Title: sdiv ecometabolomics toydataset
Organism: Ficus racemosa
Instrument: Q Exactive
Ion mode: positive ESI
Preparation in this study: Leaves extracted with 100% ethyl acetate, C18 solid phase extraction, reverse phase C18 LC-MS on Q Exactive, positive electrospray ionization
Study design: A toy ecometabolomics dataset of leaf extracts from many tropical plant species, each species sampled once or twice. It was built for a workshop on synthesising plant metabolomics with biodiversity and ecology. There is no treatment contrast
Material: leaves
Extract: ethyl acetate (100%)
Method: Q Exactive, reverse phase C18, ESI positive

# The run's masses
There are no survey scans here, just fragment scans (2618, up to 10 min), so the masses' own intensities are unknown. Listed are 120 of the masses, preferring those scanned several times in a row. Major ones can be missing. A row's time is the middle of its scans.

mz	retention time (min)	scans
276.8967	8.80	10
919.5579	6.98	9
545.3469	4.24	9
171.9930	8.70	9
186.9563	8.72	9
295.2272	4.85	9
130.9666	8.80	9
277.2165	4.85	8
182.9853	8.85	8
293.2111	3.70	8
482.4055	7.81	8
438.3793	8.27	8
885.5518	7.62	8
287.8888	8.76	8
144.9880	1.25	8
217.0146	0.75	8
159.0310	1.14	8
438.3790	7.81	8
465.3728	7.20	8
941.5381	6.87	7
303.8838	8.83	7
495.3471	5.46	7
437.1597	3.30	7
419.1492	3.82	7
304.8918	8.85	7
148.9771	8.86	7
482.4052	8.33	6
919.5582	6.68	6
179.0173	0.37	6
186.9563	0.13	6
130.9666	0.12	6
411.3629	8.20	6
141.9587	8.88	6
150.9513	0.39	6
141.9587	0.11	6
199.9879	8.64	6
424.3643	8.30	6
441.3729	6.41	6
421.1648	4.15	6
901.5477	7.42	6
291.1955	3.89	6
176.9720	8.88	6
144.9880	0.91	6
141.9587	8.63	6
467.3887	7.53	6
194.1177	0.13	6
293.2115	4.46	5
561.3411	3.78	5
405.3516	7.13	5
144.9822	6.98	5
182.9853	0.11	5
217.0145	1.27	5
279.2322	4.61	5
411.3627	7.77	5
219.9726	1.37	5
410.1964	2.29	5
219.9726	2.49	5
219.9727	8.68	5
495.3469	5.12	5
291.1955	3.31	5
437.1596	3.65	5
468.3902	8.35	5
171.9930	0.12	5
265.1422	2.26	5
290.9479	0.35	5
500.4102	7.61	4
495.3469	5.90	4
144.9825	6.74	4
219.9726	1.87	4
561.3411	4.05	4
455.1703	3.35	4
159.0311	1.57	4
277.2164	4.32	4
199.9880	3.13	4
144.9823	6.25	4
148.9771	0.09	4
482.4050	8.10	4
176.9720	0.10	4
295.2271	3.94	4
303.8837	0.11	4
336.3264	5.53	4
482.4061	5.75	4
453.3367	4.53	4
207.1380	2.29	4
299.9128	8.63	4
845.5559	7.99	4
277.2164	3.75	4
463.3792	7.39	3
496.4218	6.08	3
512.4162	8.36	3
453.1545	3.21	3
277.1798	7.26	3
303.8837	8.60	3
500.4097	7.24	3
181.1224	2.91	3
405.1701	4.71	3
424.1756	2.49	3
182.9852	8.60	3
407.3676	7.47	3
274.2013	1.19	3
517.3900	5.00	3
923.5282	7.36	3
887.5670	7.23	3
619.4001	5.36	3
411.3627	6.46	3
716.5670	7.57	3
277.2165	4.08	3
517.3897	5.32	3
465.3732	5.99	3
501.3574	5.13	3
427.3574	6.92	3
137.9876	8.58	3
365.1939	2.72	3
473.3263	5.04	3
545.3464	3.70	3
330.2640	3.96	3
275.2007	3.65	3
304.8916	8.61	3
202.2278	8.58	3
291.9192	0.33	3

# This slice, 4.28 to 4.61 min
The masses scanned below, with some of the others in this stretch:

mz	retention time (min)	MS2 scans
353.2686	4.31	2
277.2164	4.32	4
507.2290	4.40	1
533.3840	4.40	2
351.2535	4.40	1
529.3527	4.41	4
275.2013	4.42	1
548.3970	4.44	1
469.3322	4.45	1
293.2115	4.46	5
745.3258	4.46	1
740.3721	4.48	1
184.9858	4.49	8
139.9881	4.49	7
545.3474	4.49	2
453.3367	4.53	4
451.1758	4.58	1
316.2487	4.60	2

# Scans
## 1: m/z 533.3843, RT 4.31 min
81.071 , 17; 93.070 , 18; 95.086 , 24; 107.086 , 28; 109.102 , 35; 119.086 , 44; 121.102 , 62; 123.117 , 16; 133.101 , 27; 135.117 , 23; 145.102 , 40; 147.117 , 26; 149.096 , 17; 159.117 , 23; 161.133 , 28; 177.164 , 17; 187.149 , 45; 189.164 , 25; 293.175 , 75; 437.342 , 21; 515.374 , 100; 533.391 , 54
Neutral losses: H2O to 515.374. Small ions: 161.133 C12H17+, 145.102 C11H13+, 119.086 C9H11+, 109.102 C8H13+, 107.086 C8H11+. No confident formula. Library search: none.

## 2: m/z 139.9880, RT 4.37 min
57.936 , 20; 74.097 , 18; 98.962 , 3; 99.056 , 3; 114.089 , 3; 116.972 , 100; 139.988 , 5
Reads as inorganic or metal-containing ion. A better scan would help confirm this. Confidence 0.78.

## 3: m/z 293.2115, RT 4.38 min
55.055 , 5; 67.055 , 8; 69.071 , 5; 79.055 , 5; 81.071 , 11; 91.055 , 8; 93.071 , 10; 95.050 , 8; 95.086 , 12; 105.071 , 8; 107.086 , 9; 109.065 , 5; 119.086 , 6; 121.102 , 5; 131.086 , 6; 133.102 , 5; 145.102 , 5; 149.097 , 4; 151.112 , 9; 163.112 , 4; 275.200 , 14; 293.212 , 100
Ion formula C18H29O3+; adduct and structure open. Confidence 1.00. Class: Fatty Acyls.

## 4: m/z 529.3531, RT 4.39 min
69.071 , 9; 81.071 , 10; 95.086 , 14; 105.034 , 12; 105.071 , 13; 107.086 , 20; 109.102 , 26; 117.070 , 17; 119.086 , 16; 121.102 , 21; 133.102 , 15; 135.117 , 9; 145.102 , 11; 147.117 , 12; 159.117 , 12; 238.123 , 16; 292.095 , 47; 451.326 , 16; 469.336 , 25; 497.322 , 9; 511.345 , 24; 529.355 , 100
Ion formula C32H49O6+; adduct and structure open. Confidence 1.00.

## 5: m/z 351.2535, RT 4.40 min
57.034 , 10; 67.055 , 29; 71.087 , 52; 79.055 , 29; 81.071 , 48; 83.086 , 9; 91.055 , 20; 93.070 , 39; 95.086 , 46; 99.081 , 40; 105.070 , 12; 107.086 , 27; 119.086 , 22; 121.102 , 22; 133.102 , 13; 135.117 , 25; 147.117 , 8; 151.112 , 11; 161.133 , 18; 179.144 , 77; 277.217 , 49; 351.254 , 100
Ion formula C21H35O4+; adduct and structure open. Confidence 1.00.

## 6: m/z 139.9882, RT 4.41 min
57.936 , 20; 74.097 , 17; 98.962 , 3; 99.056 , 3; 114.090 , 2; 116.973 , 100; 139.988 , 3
Reads as inorganic or metal-containing ion. A better scan would help confirm this. Confidence 0.69.

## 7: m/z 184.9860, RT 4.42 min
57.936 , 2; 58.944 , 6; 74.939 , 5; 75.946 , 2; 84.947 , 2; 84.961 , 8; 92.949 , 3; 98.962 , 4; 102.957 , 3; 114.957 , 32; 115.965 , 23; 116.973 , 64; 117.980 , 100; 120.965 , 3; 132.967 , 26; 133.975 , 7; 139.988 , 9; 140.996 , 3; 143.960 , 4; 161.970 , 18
Reads as inorganic or metal-containing ion. Confidence 0.80.

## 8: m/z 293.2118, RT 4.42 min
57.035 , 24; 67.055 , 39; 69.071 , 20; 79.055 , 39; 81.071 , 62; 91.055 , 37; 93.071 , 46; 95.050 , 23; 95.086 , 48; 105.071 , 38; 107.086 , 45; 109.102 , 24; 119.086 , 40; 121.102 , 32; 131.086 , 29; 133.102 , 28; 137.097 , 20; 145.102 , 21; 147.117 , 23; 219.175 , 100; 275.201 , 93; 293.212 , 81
Ion formula C18H29O3+; adduct and structure open. Confidence 1.00.

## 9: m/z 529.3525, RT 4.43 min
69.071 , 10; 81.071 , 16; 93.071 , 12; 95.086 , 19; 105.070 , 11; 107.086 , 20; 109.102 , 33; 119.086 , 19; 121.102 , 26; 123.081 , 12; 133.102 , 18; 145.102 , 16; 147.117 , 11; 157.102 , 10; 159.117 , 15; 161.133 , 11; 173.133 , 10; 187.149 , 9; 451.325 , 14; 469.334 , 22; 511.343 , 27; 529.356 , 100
Ion formula C32H49O6+; adduct and structure open. Confidence 1.00.

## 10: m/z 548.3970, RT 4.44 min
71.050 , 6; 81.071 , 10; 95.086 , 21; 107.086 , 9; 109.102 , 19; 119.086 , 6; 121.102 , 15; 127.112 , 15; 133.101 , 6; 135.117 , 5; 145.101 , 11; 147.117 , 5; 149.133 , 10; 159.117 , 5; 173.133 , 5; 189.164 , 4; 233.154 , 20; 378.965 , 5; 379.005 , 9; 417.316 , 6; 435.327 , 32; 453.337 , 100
Ion formula probably C32H54NO6+. Another ion of the same compound would help confirm this. Confidence 0.54.

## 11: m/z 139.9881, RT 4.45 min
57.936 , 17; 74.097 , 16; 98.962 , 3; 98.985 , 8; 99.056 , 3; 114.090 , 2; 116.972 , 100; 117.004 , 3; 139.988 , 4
Reads as inorganic or metal-containing ion. A better scan would help confirm this. Confidence 0.78.

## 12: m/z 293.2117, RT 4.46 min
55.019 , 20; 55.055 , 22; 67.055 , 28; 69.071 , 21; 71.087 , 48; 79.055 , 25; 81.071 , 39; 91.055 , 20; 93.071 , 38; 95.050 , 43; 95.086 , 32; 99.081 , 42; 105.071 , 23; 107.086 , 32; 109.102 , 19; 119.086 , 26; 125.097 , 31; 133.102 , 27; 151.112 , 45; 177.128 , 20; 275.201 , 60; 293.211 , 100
Ion formula C18H29O3+; adduct and structure open. Confidence 1.00.

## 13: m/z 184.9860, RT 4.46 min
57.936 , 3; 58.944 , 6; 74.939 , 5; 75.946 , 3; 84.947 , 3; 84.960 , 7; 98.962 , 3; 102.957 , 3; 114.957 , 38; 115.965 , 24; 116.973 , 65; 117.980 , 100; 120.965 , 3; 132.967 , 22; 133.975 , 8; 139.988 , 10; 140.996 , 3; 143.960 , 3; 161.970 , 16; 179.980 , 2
Reads as inorganic or metal-containing ion. Confidence 0.80.

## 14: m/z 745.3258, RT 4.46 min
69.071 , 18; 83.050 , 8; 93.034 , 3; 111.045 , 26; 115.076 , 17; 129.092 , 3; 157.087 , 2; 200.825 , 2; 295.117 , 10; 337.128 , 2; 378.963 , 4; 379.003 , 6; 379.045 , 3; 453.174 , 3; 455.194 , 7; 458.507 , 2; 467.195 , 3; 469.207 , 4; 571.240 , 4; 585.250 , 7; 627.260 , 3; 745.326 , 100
Ion formula probably C33H54NaO17+. Confidence 0.53.

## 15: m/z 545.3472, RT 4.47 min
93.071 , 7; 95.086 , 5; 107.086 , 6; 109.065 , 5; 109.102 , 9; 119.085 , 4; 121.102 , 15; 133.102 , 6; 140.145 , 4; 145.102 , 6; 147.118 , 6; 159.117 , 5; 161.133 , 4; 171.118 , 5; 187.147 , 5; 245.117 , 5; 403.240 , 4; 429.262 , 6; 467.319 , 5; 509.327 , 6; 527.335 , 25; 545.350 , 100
Neutral losses: 2 H2O to 509.327. Ion formula probably C32H49O7+. Confidence 0.70.
Structure candidates for C32H48O7 [M+H]+, most likely first:
  CC(=O)OC1CCC2(C)C(CC(O)C3(C)C2C(=O)C=C2C4C(C)C(C)CC(O)C4(C)CCC23C)C1(C)C(=O)O, p=0.09
  CC(=O)OC1CCC2(C)C(CC(O)C3(C)C2C(=O)C=C2C4C(C)C(C)CCC4(C)CC(O)C23C)C1(C)C(=O)O, p=0.05
  CC1(C(=O)O)CCC2(C)CCC3(C)C(=CC(=O)C4C5(C)CCC(O)C(C)(COCC(=O)O)C5CCC43C)C2C1, p=0.04
  none of these, p=0.82

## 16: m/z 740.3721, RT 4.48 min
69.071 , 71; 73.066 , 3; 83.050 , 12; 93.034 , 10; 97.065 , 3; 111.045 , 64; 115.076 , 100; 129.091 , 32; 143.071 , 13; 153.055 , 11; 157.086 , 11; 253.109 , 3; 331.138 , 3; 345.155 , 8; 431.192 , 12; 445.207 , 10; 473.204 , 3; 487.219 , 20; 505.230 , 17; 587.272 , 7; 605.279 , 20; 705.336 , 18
Neutral losses: H2O + NH3 to 705.336. Small ions: 143.071 C7H11O3+, 129.091 C7H13O2+, 115.076 C6H11O2+, 111.045 C6H7O2+, 83.050 C5H7O+. No confident formula. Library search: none.

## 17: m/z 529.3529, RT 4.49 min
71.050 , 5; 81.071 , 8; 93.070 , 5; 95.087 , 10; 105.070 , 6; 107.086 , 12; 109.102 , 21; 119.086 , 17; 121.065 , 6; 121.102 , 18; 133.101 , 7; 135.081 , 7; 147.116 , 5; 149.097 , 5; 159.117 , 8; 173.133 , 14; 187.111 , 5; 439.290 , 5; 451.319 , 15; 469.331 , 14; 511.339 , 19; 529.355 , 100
Ion formula C32H49O6+; adduct and structure open. Confidence 1.00.

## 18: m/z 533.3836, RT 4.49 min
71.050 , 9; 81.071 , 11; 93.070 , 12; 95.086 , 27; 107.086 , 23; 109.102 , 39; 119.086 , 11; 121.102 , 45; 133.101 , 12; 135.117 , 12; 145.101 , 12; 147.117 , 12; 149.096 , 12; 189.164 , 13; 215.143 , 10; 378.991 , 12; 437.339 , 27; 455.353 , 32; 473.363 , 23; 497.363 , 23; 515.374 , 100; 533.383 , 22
Neutral losses: H2O to 515.374, 2 H2O to 497.363. Likely formula C32H52O6 ([M+H]+, ion C32H53O6+). Confidence 0.87.

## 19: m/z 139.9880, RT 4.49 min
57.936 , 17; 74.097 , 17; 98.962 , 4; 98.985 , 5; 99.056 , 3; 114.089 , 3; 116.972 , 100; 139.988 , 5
Reads as inorganic or metal-containing ion. Confidence 0.80.

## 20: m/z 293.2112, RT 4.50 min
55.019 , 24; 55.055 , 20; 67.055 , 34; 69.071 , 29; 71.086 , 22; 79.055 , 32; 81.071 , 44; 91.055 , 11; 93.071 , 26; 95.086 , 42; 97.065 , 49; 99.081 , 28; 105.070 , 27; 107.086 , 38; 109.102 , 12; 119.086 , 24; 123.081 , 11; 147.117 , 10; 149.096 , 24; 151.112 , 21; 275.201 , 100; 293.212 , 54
Ion formula C18H29O3+; adduct and structure open. Confidence 1.00.

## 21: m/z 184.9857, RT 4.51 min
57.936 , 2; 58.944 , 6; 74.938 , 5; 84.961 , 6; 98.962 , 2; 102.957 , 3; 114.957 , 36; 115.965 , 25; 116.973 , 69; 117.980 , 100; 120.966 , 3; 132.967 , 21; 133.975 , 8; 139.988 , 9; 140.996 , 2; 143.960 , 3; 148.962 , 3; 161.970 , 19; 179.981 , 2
Reads as inorganic or metal-containing ion. Confidence 0.80.

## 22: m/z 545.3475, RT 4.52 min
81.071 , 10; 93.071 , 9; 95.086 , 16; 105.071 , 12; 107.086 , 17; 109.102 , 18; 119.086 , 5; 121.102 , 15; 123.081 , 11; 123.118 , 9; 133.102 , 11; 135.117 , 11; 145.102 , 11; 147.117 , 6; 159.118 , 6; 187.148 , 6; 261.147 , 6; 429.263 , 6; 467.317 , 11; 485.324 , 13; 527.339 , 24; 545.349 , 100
Neutral losses: H2O to 527.339. Ion formula probably C32H49O7+. A better scan would help confirm this. Confidence 0.83.

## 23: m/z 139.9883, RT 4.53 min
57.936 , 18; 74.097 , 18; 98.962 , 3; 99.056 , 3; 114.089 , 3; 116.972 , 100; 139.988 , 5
Reads as inorganic or metal-containing ion. A better scan would help confirm this. Confidence 0.69.

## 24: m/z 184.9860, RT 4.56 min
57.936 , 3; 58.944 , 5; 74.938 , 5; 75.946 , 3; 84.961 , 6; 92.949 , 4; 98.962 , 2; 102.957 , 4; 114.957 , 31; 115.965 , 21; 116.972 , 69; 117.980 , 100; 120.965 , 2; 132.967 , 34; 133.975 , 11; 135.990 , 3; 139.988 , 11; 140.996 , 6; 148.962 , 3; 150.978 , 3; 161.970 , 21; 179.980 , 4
Reads as inorganic or metal-containing ion. Confidence 0.80.

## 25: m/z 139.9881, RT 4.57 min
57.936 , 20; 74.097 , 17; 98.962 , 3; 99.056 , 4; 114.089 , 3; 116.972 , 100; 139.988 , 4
Reads as inorganic or metal-containing ion. A better scan would help confirm this. Confidence 0.78.

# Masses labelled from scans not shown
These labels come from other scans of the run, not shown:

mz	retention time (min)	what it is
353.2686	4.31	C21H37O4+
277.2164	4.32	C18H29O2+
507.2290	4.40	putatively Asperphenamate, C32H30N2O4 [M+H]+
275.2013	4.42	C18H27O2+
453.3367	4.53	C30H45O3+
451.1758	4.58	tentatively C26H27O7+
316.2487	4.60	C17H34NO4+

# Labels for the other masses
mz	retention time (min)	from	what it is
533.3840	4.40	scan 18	probably C32H52O6 [M+H]+
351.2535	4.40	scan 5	C21H35O4+
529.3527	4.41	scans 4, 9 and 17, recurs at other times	C32H49O6+ (perhaps background, or a peak's tail)
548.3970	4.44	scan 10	tentatively C32H54NO6+
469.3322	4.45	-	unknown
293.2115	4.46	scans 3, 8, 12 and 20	C18H29O3+
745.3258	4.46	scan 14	tentatively C33H54NaO17+
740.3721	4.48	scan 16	unknown
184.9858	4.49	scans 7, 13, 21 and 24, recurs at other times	probably an inorganic or metal-containing ion (perhaps background, or a peak's tail)
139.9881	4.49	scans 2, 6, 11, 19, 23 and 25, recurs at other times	probably an inorganic or metal-containing ion (perhaps background, or a peak's tail)
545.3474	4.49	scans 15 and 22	tentatively C32H49O7+